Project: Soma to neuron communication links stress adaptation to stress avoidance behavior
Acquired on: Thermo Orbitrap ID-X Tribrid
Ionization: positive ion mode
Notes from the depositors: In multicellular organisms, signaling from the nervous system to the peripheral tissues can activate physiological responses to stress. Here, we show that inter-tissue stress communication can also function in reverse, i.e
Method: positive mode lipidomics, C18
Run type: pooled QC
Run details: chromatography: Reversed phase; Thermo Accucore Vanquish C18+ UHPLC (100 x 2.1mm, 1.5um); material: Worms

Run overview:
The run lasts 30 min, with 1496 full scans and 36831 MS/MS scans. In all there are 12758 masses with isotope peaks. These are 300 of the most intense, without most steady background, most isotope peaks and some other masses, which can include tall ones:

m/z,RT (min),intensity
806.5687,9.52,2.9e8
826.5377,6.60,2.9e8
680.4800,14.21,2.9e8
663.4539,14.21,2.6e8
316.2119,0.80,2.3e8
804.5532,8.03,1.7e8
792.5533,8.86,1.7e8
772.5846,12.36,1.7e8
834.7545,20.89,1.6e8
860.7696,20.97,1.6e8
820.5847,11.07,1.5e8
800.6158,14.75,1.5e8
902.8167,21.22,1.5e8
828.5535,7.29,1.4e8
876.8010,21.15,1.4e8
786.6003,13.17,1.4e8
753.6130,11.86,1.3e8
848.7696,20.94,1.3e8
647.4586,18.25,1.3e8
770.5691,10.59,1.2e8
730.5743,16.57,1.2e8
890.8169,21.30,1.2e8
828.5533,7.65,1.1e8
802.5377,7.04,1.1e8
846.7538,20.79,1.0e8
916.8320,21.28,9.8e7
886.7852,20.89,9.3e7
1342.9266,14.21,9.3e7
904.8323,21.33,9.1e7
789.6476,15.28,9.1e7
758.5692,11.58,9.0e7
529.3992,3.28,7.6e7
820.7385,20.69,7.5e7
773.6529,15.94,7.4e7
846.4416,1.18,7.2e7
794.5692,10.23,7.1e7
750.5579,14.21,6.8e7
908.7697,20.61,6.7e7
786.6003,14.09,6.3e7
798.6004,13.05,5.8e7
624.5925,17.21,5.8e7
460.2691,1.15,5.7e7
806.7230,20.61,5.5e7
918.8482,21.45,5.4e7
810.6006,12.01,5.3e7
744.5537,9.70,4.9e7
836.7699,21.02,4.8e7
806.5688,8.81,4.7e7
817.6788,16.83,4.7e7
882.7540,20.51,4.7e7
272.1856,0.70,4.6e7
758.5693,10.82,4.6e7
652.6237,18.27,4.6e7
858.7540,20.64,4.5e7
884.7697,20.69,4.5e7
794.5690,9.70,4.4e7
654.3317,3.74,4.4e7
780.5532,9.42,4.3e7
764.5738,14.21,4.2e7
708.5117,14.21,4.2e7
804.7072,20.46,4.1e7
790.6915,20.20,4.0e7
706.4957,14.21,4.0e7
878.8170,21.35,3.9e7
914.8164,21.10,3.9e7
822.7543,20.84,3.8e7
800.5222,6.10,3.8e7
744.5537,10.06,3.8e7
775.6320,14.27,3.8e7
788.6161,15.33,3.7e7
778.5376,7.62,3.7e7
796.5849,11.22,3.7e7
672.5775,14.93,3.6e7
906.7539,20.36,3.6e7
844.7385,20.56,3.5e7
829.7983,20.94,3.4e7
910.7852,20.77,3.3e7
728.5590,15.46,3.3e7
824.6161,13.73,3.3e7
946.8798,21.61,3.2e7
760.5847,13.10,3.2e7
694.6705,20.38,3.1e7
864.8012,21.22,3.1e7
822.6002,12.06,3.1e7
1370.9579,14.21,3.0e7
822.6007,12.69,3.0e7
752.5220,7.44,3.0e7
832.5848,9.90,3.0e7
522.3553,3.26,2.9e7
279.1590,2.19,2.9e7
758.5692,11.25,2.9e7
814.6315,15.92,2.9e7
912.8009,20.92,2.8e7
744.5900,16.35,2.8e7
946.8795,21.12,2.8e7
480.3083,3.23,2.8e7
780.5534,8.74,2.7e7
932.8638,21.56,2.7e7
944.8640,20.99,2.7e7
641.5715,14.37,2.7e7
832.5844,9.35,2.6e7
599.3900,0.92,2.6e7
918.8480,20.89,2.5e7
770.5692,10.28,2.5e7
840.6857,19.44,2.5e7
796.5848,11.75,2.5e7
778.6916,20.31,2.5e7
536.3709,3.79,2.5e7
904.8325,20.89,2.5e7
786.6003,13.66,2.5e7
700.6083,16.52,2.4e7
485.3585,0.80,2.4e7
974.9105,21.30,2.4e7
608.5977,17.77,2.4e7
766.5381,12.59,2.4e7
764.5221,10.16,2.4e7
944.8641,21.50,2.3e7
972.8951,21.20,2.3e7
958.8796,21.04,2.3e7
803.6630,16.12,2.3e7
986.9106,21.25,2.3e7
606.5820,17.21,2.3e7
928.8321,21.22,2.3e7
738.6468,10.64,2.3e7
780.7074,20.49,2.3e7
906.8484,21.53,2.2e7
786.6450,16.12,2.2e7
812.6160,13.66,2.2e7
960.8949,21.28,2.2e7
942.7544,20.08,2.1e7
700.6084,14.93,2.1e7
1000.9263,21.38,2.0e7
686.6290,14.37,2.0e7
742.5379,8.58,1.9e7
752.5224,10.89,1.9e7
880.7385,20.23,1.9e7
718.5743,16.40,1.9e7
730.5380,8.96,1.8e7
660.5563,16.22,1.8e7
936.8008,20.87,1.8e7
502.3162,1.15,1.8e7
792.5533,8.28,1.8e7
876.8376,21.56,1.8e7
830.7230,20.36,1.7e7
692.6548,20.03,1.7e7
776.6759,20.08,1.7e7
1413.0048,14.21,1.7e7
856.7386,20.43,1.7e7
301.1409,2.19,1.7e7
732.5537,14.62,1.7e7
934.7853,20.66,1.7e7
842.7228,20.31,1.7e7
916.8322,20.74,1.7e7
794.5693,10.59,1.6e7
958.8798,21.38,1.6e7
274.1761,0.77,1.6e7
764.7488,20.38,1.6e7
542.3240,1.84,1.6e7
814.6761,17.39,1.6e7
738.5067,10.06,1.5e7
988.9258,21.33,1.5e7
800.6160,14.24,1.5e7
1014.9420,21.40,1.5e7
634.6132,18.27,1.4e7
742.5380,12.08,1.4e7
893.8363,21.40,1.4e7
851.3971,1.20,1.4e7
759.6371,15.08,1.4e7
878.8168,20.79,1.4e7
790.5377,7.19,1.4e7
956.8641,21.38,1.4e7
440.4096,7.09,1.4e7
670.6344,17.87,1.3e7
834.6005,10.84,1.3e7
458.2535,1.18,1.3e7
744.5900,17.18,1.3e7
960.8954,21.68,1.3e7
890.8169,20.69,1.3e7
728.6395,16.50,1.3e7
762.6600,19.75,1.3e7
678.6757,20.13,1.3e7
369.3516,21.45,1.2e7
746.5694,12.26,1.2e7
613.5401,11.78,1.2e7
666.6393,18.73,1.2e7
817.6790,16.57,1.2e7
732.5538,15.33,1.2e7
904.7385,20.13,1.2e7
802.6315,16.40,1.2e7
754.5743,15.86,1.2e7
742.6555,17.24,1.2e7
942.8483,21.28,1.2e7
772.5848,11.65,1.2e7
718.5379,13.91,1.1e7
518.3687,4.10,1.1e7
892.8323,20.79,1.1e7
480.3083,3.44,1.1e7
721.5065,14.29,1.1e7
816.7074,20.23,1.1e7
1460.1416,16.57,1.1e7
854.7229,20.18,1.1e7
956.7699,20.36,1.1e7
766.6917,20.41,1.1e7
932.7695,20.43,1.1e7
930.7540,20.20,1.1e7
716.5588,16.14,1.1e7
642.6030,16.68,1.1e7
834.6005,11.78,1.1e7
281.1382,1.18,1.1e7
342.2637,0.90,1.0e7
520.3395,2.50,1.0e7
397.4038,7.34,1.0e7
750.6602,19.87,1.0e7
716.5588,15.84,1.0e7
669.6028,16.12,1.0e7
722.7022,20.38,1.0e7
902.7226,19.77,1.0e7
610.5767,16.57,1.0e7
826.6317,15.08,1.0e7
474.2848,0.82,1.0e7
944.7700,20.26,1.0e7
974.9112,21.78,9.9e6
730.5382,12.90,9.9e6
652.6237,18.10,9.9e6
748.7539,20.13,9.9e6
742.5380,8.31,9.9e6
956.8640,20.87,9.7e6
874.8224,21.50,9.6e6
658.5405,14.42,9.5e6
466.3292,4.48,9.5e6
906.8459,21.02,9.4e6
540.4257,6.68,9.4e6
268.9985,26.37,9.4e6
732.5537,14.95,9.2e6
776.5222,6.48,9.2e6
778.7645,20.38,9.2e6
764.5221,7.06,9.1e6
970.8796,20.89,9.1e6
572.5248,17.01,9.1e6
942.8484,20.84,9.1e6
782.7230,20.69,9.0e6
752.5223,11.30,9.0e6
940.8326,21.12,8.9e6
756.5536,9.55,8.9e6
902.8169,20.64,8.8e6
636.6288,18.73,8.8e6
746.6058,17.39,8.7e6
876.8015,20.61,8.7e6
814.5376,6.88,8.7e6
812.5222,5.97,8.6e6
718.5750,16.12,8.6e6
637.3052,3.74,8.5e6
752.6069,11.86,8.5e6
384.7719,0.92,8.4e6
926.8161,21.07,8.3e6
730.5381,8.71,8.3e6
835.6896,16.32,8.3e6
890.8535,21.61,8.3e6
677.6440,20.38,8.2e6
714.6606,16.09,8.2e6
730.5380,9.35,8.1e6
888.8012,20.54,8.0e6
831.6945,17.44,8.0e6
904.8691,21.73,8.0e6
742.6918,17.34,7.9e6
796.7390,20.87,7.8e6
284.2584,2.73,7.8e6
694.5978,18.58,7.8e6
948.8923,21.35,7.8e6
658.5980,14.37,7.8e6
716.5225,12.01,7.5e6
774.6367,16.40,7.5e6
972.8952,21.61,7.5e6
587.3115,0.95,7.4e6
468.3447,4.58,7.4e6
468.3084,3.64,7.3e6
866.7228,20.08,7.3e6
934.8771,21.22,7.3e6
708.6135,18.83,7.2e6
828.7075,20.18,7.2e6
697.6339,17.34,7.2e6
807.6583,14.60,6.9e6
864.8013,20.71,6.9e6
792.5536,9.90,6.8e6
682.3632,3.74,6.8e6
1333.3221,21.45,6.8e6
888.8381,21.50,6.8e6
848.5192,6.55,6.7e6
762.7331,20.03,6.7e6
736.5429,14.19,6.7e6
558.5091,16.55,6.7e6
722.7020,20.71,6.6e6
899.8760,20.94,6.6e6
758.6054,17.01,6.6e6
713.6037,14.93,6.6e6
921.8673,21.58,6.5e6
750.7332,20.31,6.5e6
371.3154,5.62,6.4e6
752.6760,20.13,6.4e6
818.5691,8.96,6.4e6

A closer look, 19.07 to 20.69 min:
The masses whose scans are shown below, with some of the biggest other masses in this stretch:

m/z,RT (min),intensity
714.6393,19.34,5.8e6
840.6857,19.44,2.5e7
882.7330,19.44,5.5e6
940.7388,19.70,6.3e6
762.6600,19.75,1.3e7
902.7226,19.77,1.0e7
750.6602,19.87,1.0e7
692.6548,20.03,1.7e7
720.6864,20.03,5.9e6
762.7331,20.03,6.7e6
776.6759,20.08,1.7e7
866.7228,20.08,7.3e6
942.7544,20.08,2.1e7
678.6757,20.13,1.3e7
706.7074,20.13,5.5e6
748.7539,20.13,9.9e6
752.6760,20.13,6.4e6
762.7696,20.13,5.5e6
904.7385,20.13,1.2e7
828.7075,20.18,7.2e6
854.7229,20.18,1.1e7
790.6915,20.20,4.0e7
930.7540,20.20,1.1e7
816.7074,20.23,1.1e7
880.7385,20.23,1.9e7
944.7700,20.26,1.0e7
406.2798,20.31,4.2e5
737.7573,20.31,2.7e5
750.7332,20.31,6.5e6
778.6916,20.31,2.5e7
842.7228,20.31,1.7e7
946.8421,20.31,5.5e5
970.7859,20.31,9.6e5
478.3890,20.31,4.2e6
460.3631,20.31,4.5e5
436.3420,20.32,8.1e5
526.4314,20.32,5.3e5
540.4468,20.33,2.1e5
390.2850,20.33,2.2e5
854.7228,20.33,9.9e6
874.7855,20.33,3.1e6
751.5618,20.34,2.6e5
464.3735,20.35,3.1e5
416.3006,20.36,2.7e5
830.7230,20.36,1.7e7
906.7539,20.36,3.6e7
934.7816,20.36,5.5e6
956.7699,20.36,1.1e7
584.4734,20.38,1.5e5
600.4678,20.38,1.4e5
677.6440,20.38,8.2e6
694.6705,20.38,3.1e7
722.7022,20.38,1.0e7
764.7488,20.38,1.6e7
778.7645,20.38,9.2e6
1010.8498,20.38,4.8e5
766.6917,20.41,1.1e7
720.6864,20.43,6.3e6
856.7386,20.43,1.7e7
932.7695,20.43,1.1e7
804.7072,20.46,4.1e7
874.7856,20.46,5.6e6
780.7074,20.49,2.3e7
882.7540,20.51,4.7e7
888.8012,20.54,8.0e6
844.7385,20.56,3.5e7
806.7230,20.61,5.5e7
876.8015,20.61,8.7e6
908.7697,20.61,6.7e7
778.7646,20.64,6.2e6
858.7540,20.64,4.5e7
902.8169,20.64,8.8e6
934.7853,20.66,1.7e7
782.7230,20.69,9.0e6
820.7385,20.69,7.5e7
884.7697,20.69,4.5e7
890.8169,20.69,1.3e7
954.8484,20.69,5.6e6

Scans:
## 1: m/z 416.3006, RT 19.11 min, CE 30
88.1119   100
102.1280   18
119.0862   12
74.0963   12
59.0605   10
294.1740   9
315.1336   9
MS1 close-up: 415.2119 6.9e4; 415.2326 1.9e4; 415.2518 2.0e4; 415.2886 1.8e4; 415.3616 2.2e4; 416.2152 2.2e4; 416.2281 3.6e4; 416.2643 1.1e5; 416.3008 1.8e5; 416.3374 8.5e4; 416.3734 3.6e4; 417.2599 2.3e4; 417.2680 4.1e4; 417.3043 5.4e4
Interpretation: Tentative formulas, best first: C22H42NO6+, score 0.67. Top candidate: [M+H]+ of C22H41NO6. Assuming C22H42NO6+: assigned ions: 119.0862 C9H11+, 102.1280 C6H16N+, 88.1119 C5H14N+, 74.0963 C4H12N+. The spectrum may be mixed.

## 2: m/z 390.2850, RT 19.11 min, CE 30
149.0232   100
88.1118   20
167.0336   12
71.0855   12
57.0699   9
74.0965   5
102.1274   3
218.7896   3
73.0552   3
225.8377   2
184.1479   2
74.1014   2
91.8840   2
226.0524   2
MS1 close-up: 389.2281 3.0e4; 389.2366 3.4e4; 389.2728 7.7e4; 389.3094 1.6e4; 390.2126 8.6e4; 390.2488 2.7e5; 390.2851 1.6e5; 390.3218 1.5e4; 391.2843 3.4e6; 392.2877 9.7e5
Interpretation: Tentative composition C20H40NO6+. Another ion of the same compound would help confirm this. The spectrum may be mixed.
Peak assignments: 167.0336 C8H7O4+ | 149.0232 C8H5O3+ | 88.1118 C5H14N+ | 74.0965 C4H12N+ | 71.0855 C5H11+ | 57.0699 C4H9+

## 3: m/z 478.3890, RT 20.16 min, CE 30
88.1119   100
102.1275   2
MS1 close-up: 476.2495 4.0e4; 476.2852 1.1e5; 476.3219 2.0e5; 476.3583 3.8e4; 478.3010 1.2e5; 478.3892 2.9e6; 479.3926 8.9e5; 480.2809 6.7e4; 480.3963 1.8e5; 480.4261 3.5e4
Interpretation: Ion formula C29H52NO4+; adduct and structure open. Likely class: Steroids and steroid derivatives.
Peak assignments: 88.1119 C5H14N+

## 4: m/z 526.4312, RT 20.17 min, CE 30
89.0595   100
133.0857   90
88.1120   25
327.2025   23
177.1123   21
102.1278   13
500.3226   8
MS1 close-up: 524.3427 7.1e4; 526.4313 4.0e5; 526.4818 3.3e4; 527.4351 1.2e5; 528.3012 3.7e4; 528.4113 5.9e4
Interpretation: Ion formula C27H60NO8+; adduct and structure open. Likely class: Organooxygen compounds.

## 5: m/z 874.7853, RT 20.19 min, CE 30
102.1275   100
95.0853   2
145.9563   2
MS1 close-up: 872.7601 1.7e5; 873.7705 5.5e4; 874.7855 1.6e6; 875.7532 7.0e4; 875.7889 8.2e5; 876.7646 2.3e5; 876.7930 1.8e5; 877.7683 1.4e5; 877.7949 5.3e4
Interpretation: Ion formula C55H104NO6+; adduct and structure open.
Peak assignments: 102.1275 C6H16N+

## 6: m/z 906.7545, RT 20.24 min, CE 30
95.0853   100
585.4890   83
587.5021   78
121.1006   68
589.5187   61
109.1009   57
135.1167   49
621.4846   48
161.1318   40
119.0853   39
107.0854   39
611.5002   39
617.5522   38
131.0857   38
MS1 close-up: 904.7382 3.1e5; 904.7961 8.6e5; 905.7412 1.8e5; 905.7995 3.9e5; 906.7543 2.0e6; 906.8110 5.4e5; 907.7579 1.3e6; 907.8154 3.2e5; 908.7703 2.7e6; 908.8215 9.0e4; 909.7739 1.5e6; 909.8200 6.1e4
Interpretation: Ion formula C58H100NO6+; adduct and structure open. Likely class: Glycerolipids.
Peak assignments: 617.5522 C43H71NO+• | 589.5187 C38H69O4+ | 587.5021 C38H67O4+ | 585.4890 C41H63NO+• | 161.1318 C12H17+ | 135.1167 C10H15+ | 131.0857 C10H11+ | 121.1006 C9H13+ | 119.0853 C9H11+ | 109.1009 C8H13+ | 107.0854 C8H11+ | 95.0853 C7H11+

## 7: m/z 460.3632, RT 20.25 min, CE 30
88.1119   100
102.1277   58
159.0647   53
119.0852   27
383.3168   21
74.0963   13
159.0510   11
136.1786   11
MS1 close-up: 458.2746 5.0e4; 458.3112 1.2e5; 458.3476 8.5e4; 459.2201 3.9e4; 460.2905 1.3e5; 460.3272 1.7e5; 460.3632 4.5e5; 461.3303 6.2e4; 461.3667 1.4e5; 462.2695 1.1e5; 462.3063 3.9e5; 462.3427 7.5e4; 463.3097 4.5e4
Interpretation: Ion formula C25H50NO6+; adduct and structure open.
Peak assignments: 159.0647 C7H11O4+ | 119.0852 C9H11+

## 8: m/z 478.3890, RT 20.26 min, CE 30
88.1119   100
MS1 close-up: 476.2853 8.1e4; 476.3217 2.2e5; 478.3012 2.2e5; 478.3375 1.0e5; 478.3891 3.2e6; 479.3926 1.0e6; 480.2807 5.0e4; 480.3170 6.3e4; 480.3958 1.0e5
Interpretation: Ion formula C29H52NO4+; adduct and structure open. Likely class: Steroids and steroid derivatives.
Peak assignments: 88.1119 C5H14N+

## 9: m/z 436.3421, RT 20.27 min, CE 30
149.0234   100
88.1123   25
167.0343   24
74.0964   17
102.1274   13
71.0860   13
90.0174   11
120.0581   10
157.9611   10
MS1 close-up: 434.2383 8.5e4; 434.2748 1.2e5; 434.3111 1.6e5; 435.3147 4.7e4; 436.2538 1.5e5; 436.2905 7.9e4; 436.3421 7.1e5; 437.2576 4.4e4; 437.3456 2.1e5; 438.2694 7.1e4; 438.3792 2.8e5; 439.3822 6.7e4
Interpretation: Ion formula C26H46NO4+; adduct and structure open. Likely class: Benzene and substituted derivatives.
Peak assignments: 167.0343 C8H7O4+ | 149.0234 C8H5O3+ | 71.0860 C5H11+

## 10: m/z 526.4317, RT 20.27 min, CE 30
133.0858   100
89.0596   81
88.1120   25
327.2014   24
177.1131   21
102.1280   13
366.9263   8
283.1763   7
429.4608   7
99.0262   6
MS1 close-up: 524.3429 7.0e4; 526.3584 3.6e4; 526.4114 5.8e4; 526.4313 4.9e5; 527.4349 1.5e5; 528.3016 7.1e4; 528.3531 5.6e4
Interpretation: Ion formula C27H60NO8+; adduct and structure open. Likely class: Organooxygen compounds.
Peak assignments: 327.2014 C14H31O8+ loss of C13H29N

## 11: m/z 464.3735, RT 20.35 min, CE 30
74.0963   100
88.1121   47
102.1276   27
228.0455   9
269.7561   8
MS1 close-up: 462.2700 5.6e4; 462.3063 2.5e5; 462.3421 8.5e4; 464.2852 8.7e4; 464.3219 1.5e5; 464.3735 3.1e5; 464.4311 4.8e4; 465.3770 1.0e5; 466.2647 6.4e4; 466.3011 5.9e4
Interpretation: Ion formula C28H50NO4+; adduct and structure open.
Peak assignments: 102.1276 C6H16N+ | 88.1121 C5H14N+ | 74.0963 C4H12N+

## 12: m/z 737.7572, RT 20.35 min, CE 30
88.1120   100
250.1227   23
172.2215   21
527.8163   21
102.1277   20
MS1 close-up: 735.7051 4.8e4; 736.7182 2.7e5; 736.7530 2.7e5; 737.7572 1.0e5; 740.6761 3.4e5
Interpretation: Low-mass fragments fit 102.1277 C6H16N+, 88.1120 C5H14N+.

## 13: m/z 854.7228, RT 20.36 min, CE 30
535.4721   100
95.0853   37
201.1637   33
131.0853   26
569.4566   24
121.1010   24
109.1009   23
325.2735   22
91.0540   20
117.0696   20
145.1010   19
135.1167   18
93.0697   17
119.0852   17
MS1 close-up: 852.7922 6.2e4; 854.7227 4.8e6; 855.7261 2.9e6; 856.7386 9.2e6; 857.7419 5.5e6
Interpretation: Lipid: TG 51:6 (C54H92O6, [M+NH4]+). Only the total of carbons and double bonds is known.
Peak assignments: 569.4566 C37H61O4+ | 535.4721 C34H63O4+ | 325.2735 C20H37O3+ | 201.1637 C15H21+ | 145.1010 C11H13+ | 135.1167 C10H15+ | 131.0853 C10H11+ | 121.1010 C9H13+ | 119.0852 C9H11+ | 117.0696 C9H9+ | 109.1009 C8H13+ | 95.0853 C7H11+ | 93.0697 C7H9+ | 91.0540 C7H7+

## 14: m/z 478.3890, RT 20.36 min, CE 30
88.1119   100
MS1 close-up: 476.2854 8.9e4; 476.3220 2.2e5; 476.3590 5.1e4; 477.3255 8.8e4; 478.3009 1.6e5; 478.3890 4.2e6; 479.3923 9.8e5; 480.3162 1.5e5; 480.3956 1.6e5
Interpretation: Ion formula C29H52NO4+; adduct and structure open.
Peak assignments: 88.1119 C5H14N+

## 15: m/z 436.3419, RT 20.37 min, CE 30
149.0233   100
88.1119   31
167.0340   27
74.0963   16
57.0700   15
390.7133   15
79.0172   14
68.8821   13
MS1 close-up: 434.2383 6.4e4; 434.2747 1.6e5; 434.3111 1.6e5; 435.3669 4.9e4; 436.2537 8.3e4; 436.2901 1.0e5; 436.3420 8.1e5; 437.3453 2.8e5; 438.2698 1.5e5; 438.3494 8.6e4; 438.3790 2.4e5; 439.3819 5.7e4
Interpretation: Ion formula C26H46NO4+; adduct and structure open. Likely class: Benzene and substituted derivatives.
Peak assignments: 167.0340 C8H7O4+ | 149.0233 C8H5O3+ | 79.0172 C5H3O+ | 57.0700 C4H9+

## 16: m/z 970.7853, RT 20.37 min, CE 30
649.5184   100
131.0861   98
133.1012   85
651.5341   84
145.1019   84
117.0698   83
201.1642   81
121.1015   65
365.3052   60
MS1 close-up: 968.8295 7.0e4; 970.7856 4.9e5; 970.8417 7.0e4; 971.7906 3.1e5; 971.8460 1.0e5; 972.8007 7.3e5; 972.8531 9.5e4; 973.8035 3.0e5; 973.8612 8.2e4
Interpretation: Ion C63H104NO6+, likely [M+NH4]+ of C63H100O6; structure open. Likely class: Glycerolipids.
Peak assignments: 651.5341 C43H71O4+ | 649.5184 C43H69O4+ | 365.3052 C23H41O3+ | 201.1642 C15H21+ | 145.1019 C11H13+ | 133.1012 C10H13+ | 131.0861 C10H11+ | 121.1015 C9H13+ | 117.0698 C9H9+

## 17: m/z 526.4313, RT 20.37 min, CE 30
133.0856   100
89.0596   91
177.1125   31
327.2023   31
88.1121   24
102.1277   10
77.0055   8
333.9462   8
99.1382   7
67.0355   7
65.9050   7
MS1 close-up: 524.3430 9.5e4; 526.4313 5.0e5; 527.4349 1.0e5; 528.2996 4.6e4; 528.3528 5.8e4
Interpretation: Ion formula C27H60NO8+; adduct and structure open. Likely class: Organooxygen compounds.

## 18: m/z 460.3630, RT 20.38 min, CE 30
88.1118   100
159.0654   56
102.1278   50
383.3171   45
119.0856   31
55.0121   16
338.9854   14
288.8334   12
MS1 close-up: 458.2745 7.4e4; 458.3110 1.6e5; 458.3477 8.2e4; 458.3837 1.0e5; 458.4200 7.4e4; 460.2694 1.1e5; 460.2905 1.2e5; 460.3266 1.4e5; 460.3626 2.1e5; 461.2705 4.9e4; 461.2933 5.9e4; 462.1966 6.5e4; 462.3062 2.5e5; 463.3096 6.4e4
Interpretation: Ion formula C25H50NO6+; adduct and structure open.
Peak assignments: 159.0654 C7H11O4+ | 119.0856 C9H11+

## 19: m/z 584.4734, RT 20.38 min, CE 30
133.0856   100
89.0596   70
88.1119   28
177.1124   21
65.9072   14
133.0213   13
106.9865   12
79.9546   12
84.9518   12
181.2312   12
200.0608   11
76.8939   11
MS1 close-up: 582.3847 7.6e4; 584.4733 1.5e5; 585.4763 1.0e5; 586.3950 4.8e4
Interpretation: Ion formula C30H66NO9+; adduct and structure open. Likely class: Organooxygen compounds.
Peak assignments: 177.1124 C8H17O4+ | 133.0856 C6H13O3+ | 89.0596 C4H9O2+

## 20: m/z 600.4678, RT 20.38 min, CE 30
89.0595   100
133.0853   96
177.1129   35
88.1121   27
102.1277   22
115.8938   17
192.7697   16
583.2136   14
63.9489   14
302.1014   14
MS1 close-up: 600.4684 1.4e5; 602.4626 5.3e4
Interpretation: Ion formula C30H66NO10+; adduct and structure open. Likely class: Organooxygen compounds.
Peak assignments: 133.0853 C6H13O3+ | 89.0595 C4H9O2+

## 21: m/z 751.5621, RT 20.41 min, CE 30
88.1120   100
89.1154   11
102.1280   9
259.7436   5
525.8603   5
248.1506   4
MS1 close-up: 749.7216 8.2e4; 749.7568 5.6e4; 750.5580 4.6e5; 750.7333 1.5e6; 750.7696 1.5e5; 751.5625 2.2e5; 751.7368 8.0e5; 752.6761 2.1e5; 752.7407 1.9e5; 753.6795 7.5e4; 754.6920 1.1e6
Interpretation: Low-mass fragments fit 102.1280 C6H16N+, 88.1120 C5H14N+. The spectrum may be mixed.

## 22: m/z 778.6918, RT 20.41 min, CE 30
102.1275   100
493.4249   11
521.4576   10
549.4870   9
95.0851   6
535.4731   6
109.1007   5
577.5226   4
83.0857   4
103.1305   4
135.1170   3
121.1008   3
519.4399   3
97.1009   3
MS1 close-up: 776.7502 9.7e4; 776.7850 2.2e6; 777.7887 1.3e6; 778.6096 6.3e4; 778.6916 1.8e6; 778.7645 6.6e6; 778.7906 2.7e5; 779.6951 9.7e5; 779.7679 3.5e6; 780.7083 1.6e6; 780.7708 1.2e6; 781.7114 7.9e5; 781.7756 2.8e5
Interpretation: Ion formula C48H92NO6+; adduct and structure open. Likely class: Glycerolipids.
Peak assignments: 549.4870 C35H65O4+ | 493.4249 C31H57O4+ | 109.1007 C8H13+ | 95.0851 C7H11+

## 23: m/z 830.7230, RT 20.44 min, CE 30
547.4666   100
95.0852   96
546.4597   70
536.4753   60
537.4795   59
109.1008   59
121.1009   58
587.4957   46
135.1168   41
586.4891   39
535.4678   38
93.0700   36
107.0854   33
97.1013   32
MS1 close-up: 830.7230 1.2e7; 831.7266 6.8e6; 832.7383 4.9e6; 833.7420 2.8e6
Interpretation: Ion formula C52H96NO6+; adduct and structure open. Likely class: Glycerolipids.
Peak assignments: 135.1168 C10H15+ | 121.1009 C9H13+ | 109.1008 C8H13+ | 107.0854 C8H11+ | 97.1013 C7H13+ | 95.0852 C7H11+ | 93.0700 C7H9+

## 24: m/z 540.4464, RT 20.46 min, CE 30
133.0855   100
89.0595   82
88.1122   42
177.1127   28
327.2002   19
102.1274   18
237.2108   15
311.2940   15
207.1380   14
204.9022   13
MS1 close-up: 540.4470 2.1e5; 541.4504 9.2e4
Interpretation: Tentative composition C28H62NO8+. Likely class: Organooxygen compounds.
Peak assignments: 327.2002 C14H31O8+ | 207.1380 C13H19O2+

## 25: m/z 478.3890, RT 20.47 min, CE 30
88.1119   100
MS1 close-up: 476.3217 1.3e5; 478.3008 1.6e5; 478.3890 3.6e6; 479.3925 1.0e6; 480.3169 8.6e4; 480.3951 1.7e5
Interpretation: Ion formula C29H52NO4+; adduct and structure open.
Peak assignments: 88.1119 C5H14N+

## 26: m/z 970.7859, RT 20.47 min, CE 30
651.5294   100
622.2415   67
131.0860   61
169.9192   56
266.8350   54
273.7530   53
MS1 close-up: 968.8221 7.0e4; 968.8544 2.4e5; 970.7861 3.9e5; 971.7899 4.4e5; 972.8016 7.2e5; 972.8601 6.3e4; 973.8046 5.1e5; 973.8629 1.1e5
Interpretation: Tentative composition C63H104NO6+. Some main peaks are unassigned, so the spectrum may be mixed.

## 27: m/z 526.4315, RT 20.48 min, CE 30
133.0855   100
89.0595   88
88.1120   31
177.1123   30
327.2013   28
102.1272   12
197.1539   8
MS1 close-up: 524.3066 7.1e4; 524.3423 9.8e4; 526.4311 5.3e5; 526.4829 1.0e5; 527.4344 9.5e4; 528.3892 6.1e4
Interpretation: Ion formula C27H60NO8+; adduct and structure open. Likely class: Organooxygen compounds.
Peak assignments: 327.2013 C14H31O8+ loss of C13H29N | 197.1539 C12H21O2+

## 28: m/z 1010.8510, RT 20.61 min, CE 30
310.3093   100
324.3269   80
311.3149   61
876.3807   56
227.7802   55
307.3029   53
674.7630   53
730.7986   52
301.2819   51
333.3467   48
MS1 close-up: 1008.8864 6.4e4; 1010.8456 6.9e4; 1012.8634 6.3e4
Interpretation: Tentative composition C60H117NO8P+. Some main peaks are unassigned, so the spectrum may be mixed.

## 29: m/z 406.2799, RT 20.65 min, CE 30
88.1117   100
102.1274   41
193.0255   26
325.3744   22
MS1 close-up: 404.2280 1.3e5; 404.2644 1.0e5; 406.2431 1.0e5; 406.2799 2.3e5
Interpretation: Tentative composition C20H40NO7+. Another ion of the same compound would help confirm this.
Peak assignments: 102.1274 C6H16N+ | 88.1117 C5H14N+

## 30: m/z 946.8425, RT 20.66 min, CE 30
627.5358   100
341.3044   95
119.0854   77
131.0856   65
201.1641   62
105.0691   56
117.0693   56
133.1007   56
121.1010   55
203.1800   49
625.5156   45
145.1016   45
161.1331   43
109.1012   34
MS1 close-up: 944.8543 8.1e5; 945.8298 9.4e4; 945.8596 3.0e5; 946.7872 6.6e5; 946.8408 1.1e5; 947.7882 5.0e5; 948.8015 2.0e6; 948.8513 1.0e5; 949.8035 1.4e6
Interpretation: Low-mass fragments fit 133.1007 C10H13+, 131.0856 C10H11+, 121.1010 C9H13+, 119.0854 C9H11+, 117.0693 C9H9+, 109.1012 C8H13+. The spectrum may be mixed.

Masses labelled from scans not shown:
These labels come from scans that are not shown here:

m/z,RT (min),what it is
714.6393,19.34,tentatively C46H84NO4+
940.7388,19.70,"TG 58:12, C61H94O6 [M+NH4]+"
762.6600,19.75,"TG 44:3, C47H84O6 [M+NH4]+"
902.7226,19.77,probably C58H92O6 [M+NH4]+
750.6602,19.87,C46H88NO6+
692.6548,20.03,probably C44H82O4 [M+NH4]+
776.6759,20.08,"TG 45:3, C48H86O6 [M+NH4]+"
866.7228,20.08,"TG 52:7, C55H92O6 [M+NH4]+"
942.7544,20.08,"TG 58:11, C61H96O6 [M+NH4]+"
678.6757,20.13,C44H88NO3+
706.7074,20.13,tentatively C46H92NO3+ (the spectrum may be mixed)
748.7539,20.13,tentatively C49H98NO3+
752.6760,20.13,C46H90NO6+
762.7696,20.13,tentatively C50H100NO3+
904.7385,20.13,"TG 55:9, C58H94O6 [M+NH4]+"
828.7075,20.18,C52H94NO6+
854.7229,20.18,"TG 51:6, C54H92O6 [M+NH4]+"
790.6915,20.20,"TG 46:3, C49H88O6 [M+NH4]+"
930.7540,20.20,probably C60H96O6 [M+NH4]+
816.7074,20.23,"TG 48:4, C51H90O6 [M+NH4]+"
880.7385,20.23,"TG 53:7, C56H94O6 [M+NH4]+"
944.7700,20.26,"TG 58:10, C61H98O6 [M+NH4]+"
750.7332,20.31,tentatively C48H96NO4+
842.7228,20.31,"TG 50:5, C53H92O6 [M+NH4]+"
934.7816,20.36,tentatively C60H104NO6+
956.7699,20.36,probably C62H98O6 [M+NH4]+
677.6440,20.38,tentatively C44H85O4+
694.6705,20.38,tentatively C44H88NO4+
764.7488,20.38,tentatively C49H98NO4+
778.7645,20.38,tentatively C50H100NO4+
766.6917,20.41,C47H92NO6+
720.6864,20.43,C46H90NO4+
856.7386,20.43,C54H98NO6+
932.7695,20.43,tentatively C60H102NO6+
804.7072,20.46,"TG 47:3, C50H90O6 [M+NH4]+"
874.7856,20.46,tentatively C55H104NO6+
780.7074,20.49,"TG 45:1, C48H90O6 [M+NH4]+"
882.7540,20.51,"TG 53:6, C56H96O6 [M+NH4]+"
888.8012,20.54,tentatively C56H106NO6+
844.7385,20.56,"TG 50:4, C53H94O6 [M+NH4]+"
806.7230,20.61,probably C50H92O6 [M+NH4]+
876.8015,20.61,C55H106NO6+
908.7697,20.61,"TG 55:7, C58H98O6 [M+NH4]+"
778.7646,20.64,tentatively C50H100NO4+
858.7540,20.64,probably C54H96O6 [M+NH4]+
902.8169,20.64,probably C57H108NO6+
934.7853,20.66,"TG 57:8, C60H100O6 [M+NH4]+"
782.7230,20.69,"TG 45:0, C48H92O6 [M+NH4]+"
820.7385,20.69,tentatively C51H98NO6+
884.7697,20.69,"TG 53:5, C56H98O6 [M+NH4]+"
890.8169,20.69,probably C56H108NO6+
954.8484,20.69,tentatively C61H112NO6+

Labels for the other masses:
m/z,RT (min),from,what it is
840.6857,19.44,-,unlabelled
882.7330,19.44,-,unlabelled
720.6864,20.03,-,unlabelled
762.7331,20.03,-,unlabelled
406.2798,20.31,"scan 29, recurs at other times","tentatively C20H40NO7+ (perhaps background, or a peak's tail)"
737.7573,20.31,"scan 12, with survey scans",probably an isotope peak of 736.7532
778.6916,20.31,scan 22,C48H92NO6+
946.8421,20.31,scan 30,unlabelled
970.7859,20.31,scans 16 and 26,probably C63H100O6 [M+NH4]+
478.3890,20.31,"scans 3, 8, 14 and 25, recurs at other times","C29H52NO4+ (perhaps background, or a peak's tail)"
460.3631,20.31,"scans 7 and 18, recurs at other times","C25H50NO6+ (perhaps background, or a peak's tail)"
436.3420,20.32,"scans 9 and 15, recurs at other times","C26H46NO4+ (perhaps background, or a peak's tail)"
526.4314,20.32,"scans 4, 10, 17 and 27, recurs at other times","C27H60NO8+ (perhaps background, or a peak's tail)"
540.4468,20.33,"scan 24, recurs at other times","tentatively C28H62NO8+ (perhaps background, or a peak's tail)"
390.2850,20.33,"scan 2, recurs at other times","tentatively C20H40NO6+ (the spectrum may be mixed) (perhaps background, or a peak's tail)"
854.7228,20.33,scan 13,"TG 51:6, C54H92O6 [M+NH4]+"
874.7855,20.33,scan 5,C55H104NO6+
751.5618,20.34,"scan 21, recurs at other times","unlabelled (perhaps background, or a peak's tail)"
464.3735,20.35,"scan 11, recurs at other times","C28H50NO4+ (perhaps background, or a peak's tail)"
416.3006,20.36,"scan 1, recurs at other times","unlabelled (perhaps background, or a peak's tail)"
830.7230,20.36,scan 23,C52H96NO6+
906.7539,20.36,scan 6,C58H100NO6+
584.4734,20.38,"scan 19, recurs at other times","C30H66NO9+ (perhaps background, or a peak's tail)"
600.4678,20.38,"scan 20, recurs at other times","C30H66NO10+ (perhaps background, or a peak's tail)"
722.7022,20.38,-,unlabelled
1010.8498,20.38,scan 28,tentatively C60H117NO8P+ (the spectrum may be mixed)